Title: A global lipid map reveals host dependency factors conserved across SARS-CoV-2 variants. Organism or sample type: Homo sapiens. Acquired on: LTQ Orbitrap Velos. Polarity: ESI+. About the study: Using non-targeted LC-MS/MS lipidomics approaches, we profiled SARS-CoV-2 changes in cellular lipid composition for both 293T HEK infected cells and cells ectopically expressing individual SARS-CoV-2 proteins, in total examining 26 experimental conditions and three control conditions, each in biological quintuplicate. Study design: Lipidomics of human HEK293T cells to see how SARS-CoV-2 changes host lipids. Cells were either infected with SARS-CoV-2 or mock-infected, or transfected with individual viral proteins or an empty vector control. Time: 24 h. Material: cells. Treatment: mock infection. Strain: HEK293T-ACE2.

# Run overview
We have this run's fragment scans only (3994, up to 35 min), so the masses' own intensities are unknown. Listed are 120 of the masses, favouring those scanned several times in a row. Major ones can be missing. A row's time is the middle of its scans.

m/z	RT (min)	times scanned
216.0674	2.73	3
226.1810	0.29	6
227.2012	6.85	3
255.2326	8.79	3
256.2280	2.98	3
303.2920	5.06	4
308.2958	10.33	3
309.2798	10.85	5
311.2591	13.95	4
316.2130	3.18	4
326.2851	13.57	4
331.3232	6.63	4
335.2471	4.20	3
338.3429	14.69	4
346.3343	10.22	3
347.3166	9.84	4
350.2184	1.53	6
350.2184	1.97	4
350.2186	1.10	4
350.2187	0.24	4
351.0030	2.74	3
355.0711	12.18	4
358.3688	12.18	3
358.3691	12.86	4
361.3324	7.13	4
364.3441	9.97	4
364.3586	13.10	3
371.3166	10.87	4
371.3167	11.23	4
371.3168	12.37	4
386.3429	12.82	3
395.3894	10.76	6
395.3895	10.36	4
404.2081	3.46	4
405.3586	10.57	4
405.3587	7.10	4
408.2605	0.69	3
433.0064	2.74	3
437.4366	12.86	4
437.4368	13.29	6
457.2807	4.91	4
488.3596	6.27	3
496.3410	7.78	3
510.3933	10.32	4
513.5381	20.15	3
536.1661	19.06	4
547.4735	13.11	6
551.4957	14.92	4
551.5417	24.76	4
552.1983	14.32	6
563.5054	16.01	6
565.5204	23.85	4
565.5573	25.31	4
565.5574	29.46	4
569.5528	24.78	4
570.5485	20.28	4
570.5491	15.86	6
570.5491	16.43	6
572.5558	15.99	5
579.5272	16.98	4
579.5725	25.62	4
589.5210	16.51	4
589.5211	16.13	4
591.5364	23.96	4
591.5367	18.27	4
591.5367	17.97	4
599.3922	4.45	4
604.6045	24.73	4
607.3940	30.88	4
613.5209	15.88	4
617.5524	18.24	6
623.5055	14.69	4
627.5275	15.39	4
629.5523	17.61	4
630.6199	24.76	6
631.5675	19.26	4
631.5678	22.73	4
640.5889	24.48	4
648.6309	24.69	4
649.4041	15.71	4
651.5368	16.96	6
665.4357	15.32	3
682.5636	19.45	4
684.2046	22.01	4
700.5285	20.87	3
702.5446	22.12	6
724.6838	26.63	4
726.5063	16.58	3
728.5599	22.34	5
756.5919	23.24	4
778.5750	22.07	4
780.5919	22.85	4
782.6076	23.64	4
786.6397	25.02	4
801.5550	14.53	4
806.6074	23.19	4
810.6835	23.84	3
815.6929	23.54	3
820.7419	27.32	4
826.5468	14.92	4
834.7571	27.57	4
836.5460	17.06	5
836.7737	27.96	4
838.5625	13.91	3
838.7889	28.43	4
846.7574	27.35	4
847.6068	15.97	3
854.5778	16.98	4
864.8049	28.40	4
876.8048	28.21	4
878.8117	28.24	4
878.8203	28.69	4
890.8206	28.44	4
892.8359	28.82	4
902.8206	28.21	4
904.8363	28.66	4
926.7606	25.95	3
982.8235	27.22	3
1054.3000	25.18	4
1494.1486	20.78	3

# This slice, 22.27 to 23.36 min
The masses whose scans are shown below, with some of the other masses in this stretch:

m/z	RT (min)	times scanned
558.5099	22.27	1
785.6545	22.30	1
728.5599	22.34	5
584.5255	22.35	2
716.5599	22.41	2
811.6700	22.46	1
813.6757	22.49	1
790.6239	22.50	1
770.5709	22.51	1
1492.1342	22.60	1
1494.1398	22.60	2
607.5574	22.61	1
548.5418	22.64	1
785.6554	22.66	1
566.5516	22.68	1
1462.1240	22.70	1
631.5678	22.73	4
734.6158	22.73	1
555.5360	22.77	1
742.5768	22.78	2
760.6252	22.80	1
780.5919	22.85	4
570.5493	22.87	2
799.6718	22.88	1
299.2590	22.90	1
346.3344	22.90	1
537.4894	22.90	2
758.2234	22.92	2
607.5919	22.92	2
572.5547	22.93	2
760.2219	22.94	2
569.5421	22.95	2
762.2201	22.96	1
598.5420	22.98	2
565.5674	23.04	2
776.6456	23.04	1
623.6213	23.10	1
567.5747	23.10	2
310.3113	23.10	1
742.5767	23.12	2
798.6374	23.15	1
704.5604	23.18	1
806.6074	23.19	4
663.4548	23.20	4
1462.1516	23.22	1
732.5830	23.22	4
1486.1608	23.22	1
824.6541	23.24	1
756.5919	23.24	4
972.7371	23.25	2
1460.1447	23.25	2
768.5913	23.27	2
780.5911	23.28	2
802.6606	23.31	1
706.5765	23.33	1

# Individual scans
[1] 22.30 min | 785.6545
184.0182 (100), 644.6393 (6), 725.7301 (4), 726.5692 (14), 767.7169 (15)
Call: Ion formula probably C45H90N2O6P+. A better scan would help confirm this.

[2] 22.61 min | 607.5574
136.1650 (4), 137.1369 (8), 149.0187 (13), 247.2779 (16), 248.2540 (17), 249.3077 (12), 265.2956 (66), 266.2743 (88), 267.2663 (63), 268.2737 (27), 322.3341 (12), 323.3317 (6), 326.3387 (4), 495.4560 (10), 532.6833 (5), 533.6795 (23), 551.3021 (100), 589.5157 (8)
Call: Ion formula probably C39H73O4+. What was isolated is the M+2 isotope of that ion.

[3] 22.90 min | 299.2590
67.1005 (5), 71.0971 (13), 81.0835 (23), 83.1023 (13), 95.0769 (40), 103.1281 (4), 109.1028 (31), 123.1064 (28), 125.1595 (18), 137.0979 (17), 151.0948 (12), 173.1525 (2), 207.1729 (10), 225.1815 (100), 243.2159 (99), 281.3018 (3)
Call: Ion formula probably C18H35O3+. A better scan would help confirm this. Some main peaks are unassigned, so the spectrum may be mixed.

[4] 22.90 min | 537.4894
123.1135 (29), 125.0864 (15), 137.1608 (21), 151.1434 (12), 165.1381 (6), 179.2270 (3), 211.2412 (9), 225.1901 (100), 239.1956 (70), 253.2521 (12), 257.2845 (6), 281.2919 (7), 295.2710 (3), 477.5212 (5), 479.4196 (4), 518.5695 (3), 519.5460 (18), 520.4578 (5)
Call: Composition C34H65O4+; not identified further. A better scan would help confirm this. Some main peaks are unassigned, so the spectrum may be mixed.

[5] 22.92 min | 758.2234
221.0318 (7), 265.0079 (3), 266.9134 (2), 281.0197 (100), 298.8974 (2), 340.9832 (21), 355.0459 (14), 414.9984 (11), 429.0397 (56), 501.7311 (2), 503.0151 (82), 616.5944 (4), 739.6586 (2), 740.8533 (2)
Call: Likely siloxane background ion. A better scan would help confirm this. Confidence 0.93.

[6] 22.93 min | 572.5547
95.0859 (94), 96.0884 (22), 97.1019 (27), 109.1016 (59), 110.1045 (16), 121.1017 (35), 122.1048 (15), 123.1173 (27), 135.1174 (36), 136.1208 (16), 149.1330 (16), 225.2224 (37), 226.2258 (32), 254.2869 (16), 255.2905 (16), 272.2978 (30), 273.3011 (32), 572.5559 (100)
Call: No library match. Formula: undetermined. By mass alone: 149.1330 C11H17+, 135.1174 C10H15+, 123.1173 C9H15+, 121.1017 C9H13+, 109.1016 C8H13+, 97.1019 C7H13+, 95.0859 C7H11+.

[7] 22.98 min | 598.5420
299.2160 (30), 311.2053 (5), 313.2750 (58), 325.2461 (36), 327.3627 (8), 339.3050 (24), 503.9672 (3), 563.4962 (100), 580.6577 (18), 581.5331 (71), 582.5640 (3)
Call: Likely formula C36H68O5 ([M+NH4]+, ion C36H72NO5+).

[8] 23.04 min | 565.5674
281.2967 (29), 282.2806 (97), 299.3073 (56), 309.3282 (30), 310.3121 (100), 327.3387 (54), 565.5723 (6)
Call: [M+H]+ of C36H72N2O2; probably N-[2-(hexadecanoylamino)ethyl]octadecanamide, CCCCCCCCCCCCCCCCCC(=O)NCCNC(=O)CCCCCCCCCCCCCCC or a near isomer. Confidence 0.73. Likely class: Fatty Acyls.
Peak assignments: 281.2967 = C18H37N2+; 282.2806 = C18H36NO+; 299.3073 = C18H39N2O+; 309.3282 = C20H41N2+; 310.3121 = C20H40NO+; 327.3387 = C20H43N2O+; 565.5723 = precursor

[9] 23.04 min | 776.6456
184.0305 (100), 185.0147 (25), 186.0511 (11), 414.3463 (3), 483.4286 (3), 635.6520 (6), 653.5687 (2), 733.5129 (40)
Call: Ion formula probably C44H89NO7P+. What was isolated is the M+2 isotope of that ion.

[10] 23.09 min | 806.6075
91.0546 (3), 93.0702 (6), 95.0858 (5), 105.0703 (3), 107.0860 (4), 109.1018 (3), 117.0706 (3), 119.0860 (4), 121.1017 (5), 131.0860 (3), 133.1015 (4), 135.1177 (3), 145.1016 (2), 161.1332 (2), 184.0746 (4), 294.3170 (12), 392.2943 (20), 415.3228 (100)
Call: Composition C47H85NO7P+; not identified further. Confidence 0.99. Likely class: Glycerophospholipids.
Peak assignments: 93.0702 = C7H9+; 95.0858 = C7H11+; 107.0860 = C8H11+; 121.1017 = C9H13+; 294.3170 = C20H40N+; 392.2943 = C20H43NO4P+; 415.3228 = C27H43O3+

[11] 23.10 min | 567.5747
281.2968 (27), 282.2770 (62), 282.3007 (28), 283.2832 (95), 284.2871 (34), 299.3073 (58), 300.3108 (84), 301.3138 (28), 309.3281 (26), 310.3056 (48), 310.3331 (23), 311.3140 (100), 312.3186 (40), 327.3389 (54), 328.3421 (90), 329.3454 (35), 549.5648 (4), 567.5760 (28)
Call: Composition C36H73N2O2+; not identified further. What was isolated is the M+2 isotope of that ion.

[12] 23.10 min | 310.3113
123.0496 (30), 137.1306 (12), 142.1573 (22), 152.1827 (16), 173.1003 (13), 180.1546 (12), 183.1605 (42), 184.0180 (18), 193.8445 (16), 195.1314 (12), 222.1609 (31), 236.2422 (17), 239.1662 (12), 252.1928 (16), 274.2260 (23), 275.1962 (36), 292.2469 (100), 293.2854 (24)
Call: Ion formula probably C20H40NO+. Some main peaks are unassigned, so the spectrum may be mixed.

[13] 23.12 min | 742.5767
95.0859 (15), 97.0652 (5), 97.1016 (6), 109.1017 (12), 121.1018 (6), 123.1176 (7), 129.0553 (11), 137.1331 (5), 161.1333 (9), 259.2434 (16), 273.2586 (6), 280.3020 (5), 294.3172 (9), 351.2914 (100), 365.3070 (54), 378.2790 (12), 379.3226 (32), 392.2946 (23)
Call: Likely formula C42H80NO7P ([M+H]+, ion C42H81NO7P+). Confidence 0.99.
Peak assignments: 95.0859 = C7H11+; 97.0652 = C6H9O+; 97.1016 = C7H13+; 109.1017 = C8H13+; 121.1018 = C9H13+; 123.1176 = C9H15+; 129.0553 = C6H9O3+; 137.1331 = C10H17+; 161.1333 = C12H17+; 259.2434 = C19H31+; 273.2586 = C20H33+; 280.3020 = C19H38N+; 294.3172 = C20H40N+; 351.2914 = C22H39O3+; 365.3070 = C23H41O3+; 378.2790 = C19H41NO4P+; 379.3226 = C24H43O3+; 392.2946 = C20H43NO4P+

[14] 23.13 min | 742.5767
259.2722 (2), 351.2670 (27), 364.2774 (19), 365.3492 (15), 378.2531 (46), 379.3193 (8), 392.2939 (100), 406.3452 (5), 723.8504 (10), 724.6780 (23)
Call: Probably PC O-34:3, C42H80NO7P, as [M+H]+. Confidence 0.77.
Peak assignments: 351.2670 = C18H40O4P+; 392.2939 = C20H43NO4P+; 406.3452 = C22H49NO3P+

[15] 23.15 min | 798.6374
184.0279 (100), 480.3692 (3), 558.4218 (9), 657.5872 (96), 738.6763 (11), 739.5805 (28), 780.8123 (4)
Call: Ion formula probably C46H89NO7P+. A better scan would help confirm this.

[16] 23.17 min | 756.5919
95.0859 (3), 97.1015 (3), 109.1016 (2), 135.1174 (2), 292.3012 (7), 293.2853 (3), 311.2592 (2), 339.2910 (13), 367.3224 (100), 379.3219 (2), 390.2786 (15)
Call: Composition C43H83NO7P+; not identified further. Confidence 0.99. Likely class: Glycerophospholipids.
Peak assignments: 292.3012 = C20H38N+; 339.2910 = C21H39O3+; 367.3224 = C23H43O3+; 390.2786 = C20H41NO4P+

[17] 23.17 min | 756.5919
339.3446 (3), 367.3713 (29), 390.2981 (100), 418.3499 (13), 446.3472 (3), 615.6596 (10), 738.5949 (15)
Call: Ion formula probably C43H83NO7P+. A better scan would help confirm this.

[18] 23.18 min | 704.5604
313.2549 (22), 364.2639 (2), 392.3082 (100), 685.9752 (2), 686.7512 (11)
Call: Ion formula probably C39H79NO7P+. Confidence 0.82. Likely class: Glycerophospholipids. A better scan would help confirm this.
Peak assignments: 313.2549 = C22H33O+

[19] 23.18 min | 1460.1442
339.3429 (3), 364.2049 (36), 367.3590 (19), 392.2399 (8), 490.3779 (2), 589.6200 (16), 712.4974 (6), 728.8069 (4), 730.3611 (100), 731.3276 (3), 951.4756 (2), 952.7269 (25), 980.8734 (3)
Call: Composition C82H161N2O14P2+; not identified further. This ion alone may not settle the call. Some main peaks are unassigned, so the spectrum may be mixed.

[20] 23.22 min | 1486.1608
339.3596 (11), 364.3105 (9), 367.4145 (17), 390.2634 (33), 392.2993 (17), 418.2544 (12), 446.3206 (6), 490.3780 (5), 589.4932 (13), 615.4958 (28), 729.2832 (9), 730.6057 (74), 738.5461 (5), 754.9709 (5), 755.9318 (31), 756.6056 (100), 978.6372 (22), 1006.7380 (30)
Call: Ion formula probably C82H164N2NaO14P2+. This ion alone may not settle the call. Some main peaks are unassigned, so the spectrum may be mixed.

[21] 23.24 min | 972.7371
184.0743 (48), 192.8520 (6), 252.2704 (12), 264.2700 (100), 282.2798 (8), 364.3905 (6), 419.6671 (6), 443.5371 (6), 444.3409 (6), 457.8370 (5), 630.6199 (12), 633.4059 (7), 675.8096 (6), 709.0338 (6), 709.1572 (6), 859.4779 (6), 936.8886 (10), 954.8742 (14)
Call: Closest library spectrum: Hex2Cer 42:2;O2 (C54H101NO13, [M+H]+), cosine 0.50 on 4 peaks; too weak to name it. Formula: undetermined.

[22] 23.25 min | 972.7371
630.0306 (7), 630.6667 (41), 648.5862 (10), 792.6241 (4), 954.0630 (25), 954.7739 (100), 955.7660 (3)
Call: Composition C54H102NO13+; not identified further. A better scan would help confirm this. Some main peaks are unassigned, so the spectrum may be mixed.

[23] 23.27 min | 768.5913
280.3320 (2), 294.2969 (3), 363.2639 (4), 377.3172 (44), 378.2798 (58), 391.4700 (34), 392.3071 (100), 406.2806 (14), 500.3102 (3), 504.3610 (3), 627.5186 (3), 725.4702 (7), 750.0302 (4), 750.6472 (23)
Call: Probably PC 36:2, C44H84NO8P, as [M+H-H2O]+. Confidence 0.70.

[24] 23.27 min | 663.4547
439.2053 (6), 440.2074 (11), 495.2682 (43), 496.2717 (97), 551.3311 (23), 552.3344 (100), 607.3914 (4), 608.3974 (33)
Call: Likely Tris(2,4-di-tert-butylphenyl)phosphate, CC(C)(C)c1ccc(OP(=O)(Oc2ccc(C(C)(C)C)cc2C(C)(C)C)Oc2ccc(C(C)(C)C)cc2C(C)(C)C)c(C(C)(C)C)c1 (C42H63O4P, [M+H]+).

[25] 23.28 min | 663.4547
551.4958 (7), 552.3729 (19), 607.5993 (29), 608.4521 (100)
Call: Composition C42H64O4P+; not identified further. A better scan would help confirm this. Some main peaks are unassigned, so the spectrum may be mixed.

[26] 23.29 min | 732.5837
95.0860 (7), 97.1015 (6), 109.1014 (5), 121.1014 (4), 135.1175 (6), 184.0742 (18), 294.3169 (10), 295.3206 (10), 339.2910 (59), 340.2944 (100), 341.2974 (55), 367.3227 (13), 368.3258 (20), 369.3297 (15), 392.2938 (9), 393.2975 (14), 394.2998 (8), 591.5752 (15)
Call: Ion formula probably C41H81NO7P+. What was isolated is the M+2 isotope of that ion. Confidence 0.78.

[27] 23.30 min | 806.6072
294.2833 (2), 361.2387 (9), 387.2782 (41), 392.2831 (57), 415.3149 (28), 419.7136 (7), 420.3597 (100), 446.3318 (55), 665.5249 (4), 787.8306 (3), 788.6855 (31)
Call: Ion formula probably C47H85NO7P+.

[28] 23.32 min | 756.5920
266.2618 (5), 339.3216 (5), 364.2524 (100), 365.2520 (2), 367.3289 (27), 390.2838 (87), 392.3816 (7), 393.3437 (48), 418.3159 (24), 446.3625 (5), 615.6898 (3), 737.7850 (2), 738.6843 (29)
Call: Composition C43H83NO7P+; not identified further.

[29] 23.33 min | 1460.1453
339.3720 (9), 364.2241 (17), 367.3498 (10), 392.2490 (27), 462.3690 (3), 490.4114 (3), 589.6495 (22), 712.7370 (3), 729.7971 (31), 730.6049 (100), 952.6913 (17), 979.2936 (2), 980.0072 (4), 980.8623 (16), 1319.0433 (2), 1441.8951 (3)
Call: Composition C82H161N2O14P2+; not identified further. This ion alone may not settle the call. Some main peaks are unassigned, so the spectrum may be mixed.

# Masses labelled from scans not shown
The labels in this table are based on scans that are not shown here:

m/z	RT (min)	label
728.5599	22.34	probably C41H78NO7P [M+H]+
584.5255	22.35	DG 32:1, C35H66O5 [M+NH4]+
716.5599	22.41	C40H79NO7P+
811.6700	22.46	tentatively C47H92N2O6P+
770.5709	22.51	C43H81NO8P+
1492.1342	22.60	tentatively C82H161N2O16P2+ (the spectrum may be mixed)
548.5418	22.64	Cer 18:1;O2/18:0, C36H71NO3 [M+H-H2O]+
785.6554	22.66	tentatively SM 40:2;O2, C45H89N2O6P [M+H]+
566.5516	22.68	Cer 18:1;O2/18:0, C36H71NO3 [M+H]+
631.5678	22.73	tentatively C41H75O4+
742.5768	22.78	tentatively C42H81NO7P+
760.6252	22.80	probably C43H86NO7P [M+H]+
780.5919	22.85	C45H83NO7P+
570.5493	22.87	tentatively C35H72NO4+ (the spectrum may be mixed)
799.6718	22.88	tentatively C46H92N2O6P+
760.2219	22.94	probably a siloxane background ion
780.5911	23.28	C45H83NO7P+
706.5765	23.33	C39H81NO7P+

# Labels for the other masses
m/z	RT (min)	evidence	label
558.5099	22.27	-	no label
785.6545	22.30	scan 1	tentatively C45H90N2O6P+
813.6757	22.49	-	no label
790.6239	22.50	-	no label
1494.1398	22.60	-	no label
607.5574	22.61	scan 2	perhaps an isotope peak of C39H73O4+
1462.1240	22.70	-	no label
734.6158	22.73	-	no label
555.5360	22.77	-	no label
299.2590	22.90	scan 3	tentatively C18H35O3+ (the spectrum may be mixed)
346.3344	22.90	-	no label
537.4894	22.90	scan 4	probably C34H65O4+ (the spectrum may be mixed)
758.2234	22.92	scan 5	probably a siloxane background ion
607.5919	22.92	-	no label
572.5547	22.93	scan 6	no label
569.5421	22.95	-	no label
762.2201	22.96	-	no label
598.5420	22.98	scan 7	probably C36H68O5 [M+NH4]+
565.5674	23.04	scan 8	likely N-[2-(hexadecanoylamino)ethyl]octadecanamide or an isomer, C36H72N2O2 [M+H]+, usually a lab contaminant
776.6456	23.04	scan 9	perhaps an isotope peak of C44H89NO7P+
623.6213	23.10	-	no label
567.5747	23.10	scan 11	perhaps an isotope peak of C36H73N2O2+
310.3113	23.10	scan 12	tentatively C20H40NO+ (the spectrum may be mixed)
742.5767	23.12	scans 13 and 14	likely PC O-34:3, C42H80NO7P [M+H]+
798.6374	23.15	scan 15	tentatively C46H89NO7P+
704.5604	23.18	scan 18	tentatively C39H79NO7P+
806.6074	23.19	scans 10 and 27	C47H85NO7P+
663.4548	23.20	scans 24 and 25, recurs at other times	likely Tris(2,4-di-tert-butylphenyl)phosphate, C42H63O4P [M+H]+, usually a lab contaminant (perhaps background, or a peak's tail)
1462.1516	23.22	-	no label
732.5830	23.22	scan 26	perhaps an isotope peak of C41H81NO7P+
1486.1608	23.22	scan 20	tentatively C82H164N2NaO14P2+ (the spectrum may be mixed)
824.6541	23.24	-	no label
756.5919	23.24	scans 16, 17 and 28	C43H83NO7P+
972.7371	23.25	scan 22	probably C54H102NO13+ (the spectrum may be mixed)
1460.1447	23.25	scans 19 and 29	probably C82H161N2O14P2+ (the spectrum may be mixed)
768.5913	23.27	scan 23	likely PC 36:2, C44H84NO8P [M+H-H2O]+
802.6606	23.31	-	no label